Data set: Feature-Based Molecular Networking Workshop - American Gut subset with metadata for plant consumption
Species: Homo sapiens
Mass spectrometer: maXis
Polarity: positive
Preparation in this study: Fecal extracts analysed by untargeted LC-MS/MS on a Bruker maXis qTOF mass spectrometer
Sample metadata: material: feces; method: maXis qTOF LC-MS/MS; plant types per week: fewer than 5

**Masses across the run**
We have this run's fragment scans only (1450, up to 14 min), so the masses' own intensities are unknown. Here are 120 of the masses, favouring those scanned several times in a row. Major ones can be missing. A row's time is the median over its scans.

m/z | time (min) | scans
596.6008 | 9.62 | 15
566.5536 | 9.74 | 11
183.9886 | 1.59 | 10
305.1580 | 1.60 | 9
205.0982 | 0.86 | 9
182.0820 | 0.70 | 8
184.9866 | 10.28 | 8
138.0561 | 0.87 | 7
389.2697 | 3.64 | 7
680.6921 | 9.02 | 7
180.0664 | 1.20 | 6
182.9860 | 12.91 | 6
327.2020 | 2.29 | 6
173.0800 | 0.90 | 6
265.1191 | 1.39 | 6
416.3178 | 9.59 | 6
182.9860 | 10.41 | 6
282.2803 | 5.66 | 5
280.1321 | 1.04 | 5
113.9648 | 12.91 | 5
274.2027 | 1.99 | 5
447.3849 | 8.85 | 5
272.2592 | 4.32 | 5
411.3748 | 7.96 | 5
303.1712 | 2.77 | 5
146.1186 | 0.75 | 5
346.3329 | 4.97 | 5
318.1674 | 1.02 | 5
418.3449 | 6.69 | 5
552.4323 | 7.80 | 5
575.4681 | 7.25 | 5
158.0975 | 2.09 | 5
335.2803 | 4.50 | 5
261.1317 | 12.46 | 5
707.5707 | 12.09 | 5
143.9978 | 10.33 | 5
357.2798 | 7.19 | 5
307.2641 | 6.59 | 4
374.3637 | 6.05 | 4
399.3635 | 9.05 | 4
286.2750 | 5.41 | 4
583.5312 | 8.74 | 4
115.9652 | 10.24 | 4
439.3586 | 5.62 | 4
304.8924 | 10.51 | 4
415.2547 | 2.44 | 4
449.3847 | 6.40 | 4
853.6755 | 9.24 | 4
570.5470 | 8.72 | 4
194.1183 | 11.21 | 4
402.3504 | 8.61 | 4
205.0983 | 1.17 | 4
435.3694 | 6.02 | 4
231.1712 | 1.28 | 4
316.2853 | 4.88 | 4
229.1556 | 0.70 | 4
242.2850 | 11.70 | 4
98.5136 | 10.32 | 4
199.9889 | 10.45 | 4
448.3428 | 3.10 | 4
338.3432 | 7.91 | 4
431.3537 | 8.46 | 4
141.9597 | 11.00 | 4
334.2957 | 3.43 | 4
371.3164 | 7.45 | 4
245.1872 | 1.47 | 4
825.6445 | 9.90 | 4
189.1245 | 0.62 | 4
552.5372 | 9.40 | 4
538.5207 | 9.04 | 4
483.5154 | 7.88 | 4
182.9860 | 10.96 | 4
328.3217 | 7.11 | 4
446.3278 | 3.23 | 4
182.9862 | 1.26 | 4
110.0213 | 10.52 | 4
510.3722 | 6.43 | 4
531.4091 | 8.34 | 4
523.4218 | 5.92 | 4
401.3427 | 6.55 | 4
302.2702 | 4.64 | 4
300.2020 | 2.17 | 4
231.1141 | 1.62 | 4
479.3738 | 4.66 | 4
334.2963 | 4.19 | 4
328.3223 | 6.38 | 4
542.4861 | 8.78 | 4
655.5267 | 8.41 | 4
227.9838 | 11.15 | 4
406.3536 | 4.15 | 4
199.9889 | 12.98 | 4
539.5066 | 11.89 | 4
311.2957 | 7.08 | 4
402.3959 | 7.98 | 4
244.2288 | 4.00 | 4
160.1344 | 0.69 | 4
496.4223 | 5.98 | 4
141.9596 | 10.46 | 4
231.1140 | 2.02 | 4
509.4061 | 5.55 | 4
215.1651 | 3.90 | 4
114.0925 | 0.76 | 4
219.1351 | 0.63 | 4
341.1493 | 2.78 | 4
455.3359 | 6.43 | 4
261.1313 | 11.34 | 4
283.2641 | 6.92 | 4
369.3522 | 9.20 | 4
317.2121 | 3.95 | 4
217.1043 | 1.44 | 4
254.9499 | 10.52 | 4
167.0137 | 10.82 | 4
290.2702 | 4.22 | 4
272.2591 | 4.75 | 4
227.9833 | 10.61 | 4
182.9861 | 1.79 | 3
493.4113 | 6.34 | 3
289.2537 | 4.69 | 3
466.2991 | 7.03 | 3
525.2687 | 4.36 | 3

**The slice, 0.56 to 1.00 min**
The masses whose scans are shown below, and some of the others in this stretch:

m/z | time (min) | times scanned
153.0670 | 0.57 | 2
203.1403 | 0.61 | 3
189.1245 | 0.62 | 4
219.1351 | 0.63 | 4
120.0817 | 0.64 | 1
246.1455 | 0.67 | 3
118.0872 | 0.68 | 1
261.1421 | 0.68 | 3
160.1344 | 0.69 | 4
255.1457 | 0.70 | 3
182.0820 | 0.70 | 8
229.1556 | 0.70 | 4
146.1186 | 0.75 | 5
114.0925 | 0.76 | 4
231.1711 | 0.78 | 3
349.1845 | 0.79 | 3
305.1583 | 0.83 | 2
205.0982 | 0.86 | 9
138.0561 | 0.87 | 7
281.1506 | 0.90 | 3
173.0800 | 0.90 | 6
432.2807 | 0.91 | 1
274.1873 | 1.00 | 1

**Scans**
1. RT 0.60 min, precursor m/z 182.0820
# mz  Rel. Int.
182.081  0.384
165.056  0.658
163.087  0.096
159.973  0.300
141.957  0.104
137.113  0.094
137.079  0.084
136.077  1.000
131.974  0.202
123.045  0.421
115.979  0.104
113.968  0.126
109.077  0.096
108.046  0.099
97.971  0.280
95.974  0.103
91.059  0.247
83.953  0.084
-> Likely Tyrosine, NC(Cc1ccc(O)cc1)C(=O)O (C9H11NO3, [M+H]+). This scan alone may not settle the call. Confidence 0.77.
Assigned peaks: 123.045 C7H7O2+ loss of C2H5NO; 136.077 C8H10NO+ tyrosine immonium; 165.056 C9H9O3+ loss of NH3; 182.081 C9H12NO3+ precursor
Chance of each structure for C9H11NO3 [M+H]+: Tyrosine, NC(Cc1ccc(O)cc1)C(=O)O (0.77); none of these (0.23)

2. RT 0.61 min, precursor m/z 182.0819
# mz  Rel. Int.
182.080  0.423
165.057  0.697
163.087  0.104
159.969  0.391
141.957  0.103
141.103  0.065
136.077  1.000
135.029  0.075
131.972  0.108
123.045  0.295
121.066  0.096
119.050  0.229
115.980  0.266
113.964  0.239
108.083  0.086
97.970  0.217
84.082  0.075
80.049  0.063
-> Likely Tyrosine, NC(Cc1ccc(O)cc1)C(=O)O (C9H11NO3, [M+H]+).

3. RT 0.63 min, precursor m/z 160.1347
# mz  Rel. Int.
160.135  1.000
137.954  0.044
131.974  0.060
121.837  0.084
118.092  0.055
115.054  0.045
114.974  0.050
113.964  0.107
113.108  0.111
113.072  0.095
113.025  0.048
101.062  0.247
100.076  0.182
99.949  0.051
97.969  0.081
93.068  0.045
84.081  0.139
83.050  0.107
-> Ion formula probably C8H18NO2+. This scan alone may not settle the call.

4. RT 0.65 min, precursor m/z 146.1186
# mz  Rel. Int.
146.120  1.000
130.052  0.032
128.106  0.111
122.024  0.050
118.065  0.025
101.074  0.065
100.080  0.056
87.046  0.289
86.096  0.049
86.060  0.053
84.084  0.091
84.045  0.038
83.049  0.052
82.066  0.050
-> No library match. No confident formula. Losses from the precursor: C3H9N to 87.046. By mass alone: 86.096 C5H12N+, 86.060 C4H8NO+.

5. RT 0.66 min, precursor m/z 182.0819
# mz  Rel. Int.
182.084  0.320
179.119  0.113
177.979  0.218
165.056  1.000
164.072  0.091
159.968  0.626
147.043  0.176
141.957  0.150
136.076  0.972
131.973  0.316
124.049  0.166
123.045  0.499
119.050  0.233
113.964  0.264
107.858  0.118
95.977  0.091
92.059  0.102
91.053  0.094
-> Likely Tyrosine, NC(Cc1ccc(O)cc1)C(=O)O (C9H11NO3, [M+H]+). Confidence 0.89. Likely class: Carboxylic acids and derivatives.
Assigned peaks: 119.050 C8H7O+ loss of CH5NO2; 123.045 C7H7O2+ loss of C2H5NO; 136.076 C8H10NO+ tyrosine immonium; 164.072 C9H10NO2+ loss of H2O; 165.056 C9H9O3+ loss of NH3; 182.084 C9H12NO3+ precursor
Chance of each structure for C9H11NO3 [M+H]+: Tyrosine, NC(Cc1ccc(O)cc1)C(=O)O (0.89); none of these (0.11)

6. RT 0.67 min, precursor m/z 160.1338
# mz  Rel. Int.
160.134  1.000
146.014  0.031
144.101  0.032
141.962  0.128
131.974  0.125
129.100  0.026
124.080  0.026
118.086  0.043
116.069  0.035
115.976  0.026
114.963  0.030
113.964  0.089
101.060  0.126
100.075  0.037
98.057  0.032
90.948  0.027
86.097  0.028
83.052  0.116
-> The ion is C8H18NO2+.

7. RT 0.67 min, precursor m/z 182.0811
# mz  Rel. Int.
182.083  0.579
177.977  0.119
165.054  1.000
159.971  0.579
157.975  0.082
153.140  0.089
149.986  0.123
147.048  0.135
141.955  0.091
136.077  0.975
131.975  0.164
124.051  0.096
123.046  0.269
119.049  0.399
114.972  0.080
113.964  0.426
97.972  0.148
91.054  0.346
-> The ion is C9H12NO3+.

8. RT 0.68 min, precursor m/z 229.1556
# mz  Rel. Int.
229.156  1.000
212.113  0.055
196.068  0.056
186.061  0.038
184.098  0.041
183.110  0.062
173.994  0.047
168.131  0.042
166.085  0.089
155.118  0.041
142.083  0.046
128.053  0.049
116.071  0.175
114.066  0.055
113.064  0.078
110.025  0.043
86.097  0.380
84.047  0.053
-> Ion formula probably C11H21N2O3+. Confidence 0.83. Likely class: Carboxylic acids and derivatives.
Assigned peaks: 86.097 C5H12N+; 110.025 C5H4NO2+; 116.071 C5H10NO2+; 155.118 C8H15N2O+ loss of C3H6O2; 184.098 C9H14NO3+ loss of C2H7N; 229.156 C11H21N2O3+ precursor

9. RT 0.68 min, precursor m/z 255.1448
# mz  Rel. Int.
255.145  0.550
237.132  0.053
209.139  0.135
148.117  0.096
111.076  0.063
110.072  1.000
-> C11H19N4O3+; most likely C11H18N4O3 as [M+H]+. No structure assigned. Confidence 0.88. Likely class: Carboxylic acids and derivatives.
Assigned peaks: 110.072 C5H8N3+; 255.145 C11H19N4O3+ precursor
Chance of each structure for C11H18N4O3 [M+H]+: histidyl-dl-valine, CC(C)C(NC(=O)C(N)Cc1cnc[nH]1)C(=O)O (0.22); none of these (0.78)

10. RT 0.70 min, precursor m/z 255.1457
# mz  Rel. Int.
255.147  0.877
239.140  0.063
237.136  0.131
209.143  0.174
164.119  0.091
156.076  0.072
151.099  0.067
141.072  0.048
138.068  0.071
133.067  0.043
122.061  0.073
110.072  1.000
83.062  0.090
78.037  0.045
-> C11H19N4O3+; most likely C11H18N4O3 as [M+H]+. No structure assigned. Confidence 0.95. Likely class: Carboxylic acids and derivatives.
Assigned peaks: 83.062 C4H7N2+; 110.072 C5H8N3+; 122.061 C7H8NO+; 151.099 C7H11N4+; 164.119 C9H14N3+ loss of C2H5NO3; 237.136 C11H17N4O2+ loss of H2O; 255.147 C11H19N4O3+ precursor
Chance of each structure for C11H18N4O3 [M+H]+: histidyl-dl-valine, CC(C)C(NC(=O)C(N)Cc1cnc[nH]1)C(=O)O (0.19); valylhistidine, CC(C)C(N)C(=O)NC(Cc1cnc[nH]1)C(=O)O (0.06); CCCC(NC(=O)C(N)Cc1cnc[nH]1)C(=O)O (in silico) (0.05); none of these (0.70)

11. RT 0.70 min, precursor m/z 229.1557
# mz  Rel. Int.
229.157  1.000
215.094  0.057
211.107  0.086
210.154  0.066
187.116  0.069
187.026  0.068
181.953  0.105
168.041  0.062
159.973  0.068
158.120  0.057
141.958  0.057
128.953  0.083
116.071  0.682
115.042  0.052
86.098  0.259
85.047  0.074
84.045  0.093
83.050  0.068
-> C11H21N2O3+; most likely C11H20N2O3 as [M+H]+. No structure assigned. Confidence 0.77. Likely class: Carboxylic acids and derivatives.
Assigned peaks: 83.050 C5H7O+; 84.045 C4H6NO+; 116.071 C5H10NO2+; 229.157 C11H21N2O3+ precursor

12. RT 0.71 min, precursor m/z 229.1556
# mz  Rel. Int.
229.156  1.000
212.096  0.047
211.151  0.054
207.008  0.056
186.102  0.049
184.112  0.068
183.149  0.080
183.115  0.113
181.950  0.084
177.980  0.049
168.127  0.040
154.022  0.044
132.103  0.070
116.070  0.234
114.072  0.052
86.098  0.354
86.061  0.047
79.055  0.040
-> Ion formula probably C11H21N2O3+.

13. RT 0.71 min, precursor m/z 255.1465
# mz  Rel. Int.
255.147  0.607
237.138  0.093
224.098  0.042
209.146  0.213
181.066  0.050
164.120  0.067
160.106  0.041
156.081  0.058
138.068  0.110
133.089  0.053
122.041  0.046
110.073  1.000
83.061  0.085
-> C11H19N4O3+; most likely C11H18N4O3 as [M+H]+. No structure assigned. Confidence 0.95. Likely class: Carboxylic acids and derivatives.
Assigned peaks: 83.061 C4H7N2+; 110.073 C5H8N3+; 138.068 C8H10O2+•; 164.120 C9H14N3+ loss of C2H5NO3; 255.147 C11H19N4O3+ precursor
Chance of each structure for C11H18N4O3 [M+H]+: histidyl-dl-valine, CC(C)C(NC(=O)C(N)Cc1cnc[nH]1)C(=O)O (0.14); valylhistidine, CC(C)C(N)C(=O)NC(Cc1cnc[nH]1)C(=O)O (0.04); none of these (0.82)

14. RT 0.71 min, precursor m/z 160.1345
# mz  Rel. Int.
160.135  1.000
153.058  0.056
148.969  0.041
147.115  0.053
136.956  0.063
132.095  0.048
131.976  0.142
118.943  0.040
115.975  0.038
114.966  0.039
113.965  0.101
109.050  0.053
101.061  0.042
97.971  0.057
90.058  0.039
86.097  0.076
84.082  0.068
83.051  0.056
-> The ion is C8H18NO2+. This scan alone may not settle the call.

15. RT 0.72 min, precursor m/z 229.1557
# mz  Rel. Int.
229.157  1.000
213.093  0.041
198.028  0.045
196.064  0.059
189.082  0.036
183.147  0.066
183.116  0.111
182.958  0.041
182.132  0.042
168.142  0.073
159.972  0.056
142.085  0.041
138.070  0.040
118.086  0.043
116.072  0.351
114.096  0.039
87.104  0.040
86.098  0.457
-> C11H21N2O3+; most likely C11H20N2O3 as [M+H]+. No structure assigned. Confidence 0.79. Likely class: Carboxylic acids and derivatives.
Assigned peaks: 86.098 C5H12N+; 116.072 C5H10NO2+; 118.086 C5H12NO2+; 229.157 C11H21N2O3+ precursor
Chance of each structure for C11H20N2O3 [M+H]+: Leucylproline, CC(C)CC(N)C(=O)N1CCCC1C(=O)O (0.14); H-Ile-Pro-OH, CCC(C)C(N)C(=O)N1CCCC1C(=O)O (0.05); none of these (0.81)

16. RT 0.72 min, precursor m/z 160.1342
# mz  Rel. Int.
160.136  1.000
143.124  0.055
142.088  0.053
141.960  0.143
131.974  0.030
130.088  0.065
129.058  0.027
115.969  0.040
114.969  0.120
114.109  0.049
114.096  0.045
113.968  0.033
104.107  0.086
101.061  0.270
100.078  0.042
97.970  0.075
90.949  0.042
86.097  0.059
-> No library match. No confident formula. Losses from the precursor: C3H9N to 101.061. By mass alone: 104.107 C5H14NO+, 86.097 C5H12N+.

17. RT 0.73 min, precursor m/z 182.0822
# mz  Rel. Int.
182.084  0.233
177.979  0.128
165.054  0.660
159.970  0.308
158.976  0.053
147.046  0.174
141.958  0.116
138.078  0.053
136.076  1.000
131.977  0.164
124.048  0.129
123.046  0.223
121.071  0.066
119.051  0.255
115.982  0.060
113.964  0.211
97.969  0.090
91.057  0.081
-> The ion is C9H12NO3+. This scan alone may not settle the call.

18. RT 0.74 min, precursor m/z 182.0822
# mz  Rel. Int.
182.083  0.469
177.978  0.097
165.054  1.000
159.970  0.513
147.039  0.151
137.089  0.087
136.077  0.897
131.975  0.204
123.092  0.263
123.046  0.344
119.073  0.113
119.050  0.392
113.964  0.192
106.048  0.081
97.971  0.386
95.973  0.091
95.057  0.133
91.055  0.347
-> The ion is C9H12NO3+. This scan alone may not settle the call.

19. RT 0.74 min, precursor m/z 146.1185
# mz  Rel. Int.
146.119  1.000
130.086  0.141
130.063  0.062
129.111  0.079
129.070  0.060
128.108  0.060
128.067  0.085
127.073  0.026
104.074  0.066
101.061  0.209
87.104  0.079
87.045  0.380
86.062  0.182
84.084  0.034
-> Ion formula probably C7H16NO2+.

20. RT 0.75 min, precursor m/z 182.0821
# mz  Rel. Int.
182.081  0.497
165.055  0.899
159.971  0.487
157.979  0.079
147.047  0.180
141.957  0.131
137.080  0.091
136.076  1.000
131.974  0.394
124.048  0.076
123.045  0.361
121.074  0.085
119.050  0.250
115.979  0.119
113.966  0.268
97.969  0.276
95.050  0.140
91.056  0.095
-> [M+H]+ of C9H11NO3; best candidate, uncertain: Tyrosine, NC(Cc1ccc(O)cc1)C(=O)O. Confidence 0.58.
Assigned peaks: 95.050 C6H7O+ loss of C3H5NO2; 119.050 C8H7O+ loss of CH5NO2; 123.045 C7H7O2+ loss of C2H5NO; 136.076 C8H10NO+ loss of CH2O2; 165.055 C9H9O3+ loss of NH3; 182.081 C9H12NO3+ precursor
Chance of each structure for C9H11NO3 [M+H]+: Tyrosine, NC(Cc1ccc(O)cc1)C(=O)O (0.58); o-Tyrosine, NC(Cc1ccccc1O)C(=O)O (0.04); none of these (0.38)

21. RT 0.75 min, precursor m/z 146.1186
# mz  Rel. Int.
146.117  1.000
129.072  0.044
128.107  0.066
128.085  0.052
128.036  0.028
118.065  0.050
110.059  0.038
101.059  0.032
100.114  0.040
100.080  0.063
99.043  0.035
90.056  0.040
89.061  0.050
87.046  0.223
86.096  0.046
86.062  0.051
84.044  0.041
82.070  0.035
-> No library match. No confident formula. Losses from the precursor: H2O to 128.107, CH2O2 to 100.114, C4H8 to 90.056, C3H9N to 87.046. By mass alone: 90.056 C3H8NO2+, 89.061 C4H9O2+, 86.096 C5H12N+.

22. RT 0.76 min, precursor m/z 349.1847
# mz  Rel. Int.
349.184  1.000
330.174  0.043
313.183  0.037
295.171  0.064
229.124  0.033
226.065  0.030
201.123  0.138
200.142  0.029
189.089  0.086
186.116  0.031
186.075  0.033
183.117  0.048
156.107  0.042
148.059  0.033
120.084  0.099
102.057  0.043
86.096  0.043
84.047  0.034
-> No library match. No confident formula. By mass alone: 86.096 C5H12N+.

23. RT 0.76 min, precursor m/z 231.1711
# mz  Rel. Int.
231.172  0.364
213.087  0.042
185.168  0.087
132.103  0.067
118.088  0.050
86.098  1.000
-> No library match. Ranked ion formulas (unconfirmed): C11H23N2O3+, score 0.81. Top candidate: [M+H]+ of C11H22N2O3. Under C11H23N2O3+: assigned product ions: 132.103 C6H14NO2+, 118.088 C5H12NO2+, 86.098 C5H12N+.

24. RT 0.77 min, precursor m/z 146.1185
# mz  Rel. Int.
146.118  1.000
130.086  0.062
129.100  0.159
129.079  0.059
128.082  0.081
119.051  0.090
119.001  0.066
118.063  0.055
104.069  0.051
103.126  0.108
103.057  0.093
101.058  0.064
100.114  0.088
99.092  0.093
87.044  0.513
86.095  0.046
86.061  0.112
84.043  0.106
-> The ion is C7H16NO2+.

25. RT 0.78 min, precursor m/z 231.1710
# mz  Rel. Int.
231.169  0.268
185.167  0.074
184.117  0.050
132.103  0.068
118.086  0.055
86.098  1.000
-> Ion formula probably C11H23N2O3+. This spectrum alone may not be enough to confirm it. Much of the strong signal is not assigned to this ion.

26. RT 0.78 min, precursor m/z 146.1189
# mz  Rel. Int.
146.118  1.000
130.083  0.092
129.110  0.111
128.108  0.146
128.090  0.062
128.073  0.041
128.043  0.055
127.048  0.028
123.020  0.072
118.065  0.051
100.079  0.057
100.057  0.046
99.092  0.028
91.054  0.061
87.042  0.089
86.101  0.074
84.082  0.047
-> Ion formula probably C7H16NO2+. This scan alone may not settle the call.

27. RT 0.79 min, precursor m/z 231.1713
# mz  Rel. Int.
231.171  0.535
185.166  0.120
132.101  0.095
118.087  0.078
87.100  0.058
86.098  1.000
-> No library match. No confident formula. Losses from the precursor: CH2O2 to 185.166. By mass alone: 118.087 C5H12NO2+.

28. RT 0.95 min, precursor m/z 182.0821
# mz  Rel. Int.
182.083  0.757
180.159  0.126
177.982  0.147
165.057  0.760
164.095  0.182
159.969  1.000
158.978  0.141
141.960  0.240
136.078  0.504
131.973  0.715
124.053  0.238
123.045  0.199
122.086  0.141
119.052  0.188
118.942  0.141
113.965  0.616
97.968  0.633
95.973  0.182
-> Ion formula probably C9H12NO3+. Much of the strong signal is not assigned to this ion.

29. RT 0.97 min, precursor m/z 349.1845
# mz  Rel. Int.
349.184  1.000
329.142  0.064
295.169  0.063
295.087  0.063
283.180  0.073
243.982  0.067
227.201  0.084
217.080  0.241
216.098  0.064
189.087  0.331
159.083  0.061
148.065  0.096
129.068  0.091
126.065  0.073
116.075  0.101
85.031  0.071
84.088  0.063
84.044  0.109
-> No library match. No confident formula. By mass alone: 84.044 C4H6NO+.

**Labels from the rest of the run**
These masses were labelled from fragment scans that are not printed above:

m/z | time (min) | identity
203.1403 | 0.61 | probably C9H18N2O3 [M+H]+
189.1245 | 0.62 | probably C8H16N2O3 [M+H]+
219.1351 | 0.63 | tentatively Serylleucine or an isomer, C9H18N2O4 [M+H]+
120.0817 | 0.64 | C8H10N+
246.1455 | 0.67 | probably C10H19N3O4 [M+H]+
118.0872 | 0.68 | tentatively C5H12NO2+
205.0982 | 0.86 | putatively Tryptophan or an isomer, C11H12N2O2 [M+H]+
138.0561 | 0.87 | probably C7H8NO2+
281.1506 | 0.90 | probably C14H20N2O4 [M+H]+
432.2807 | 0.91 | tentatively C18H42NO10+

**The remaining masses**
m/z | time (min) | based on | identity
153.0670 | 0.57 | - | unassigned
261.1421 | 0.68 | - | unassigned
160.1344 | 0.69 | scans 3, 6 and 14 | tentatively C8H18NO2+
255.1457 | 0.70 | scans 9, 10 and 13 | probably C11H18N4O3 [M+H]+
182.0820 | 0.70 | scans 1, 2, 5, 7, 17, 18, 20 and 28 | likely Tyrosine, C9H11NO3 [M+H]+
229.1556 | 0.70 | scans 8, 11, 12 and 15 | probably C11H20N2O3 [M+H]+
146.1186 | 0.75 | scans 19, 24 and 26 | tentatively C7H16NO2+
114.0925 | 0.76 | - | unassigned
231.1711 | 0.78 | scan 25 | tentatively C11H23N2O3+ (the spectrum may be mixed)
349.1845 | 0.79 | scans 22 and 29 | unassigned
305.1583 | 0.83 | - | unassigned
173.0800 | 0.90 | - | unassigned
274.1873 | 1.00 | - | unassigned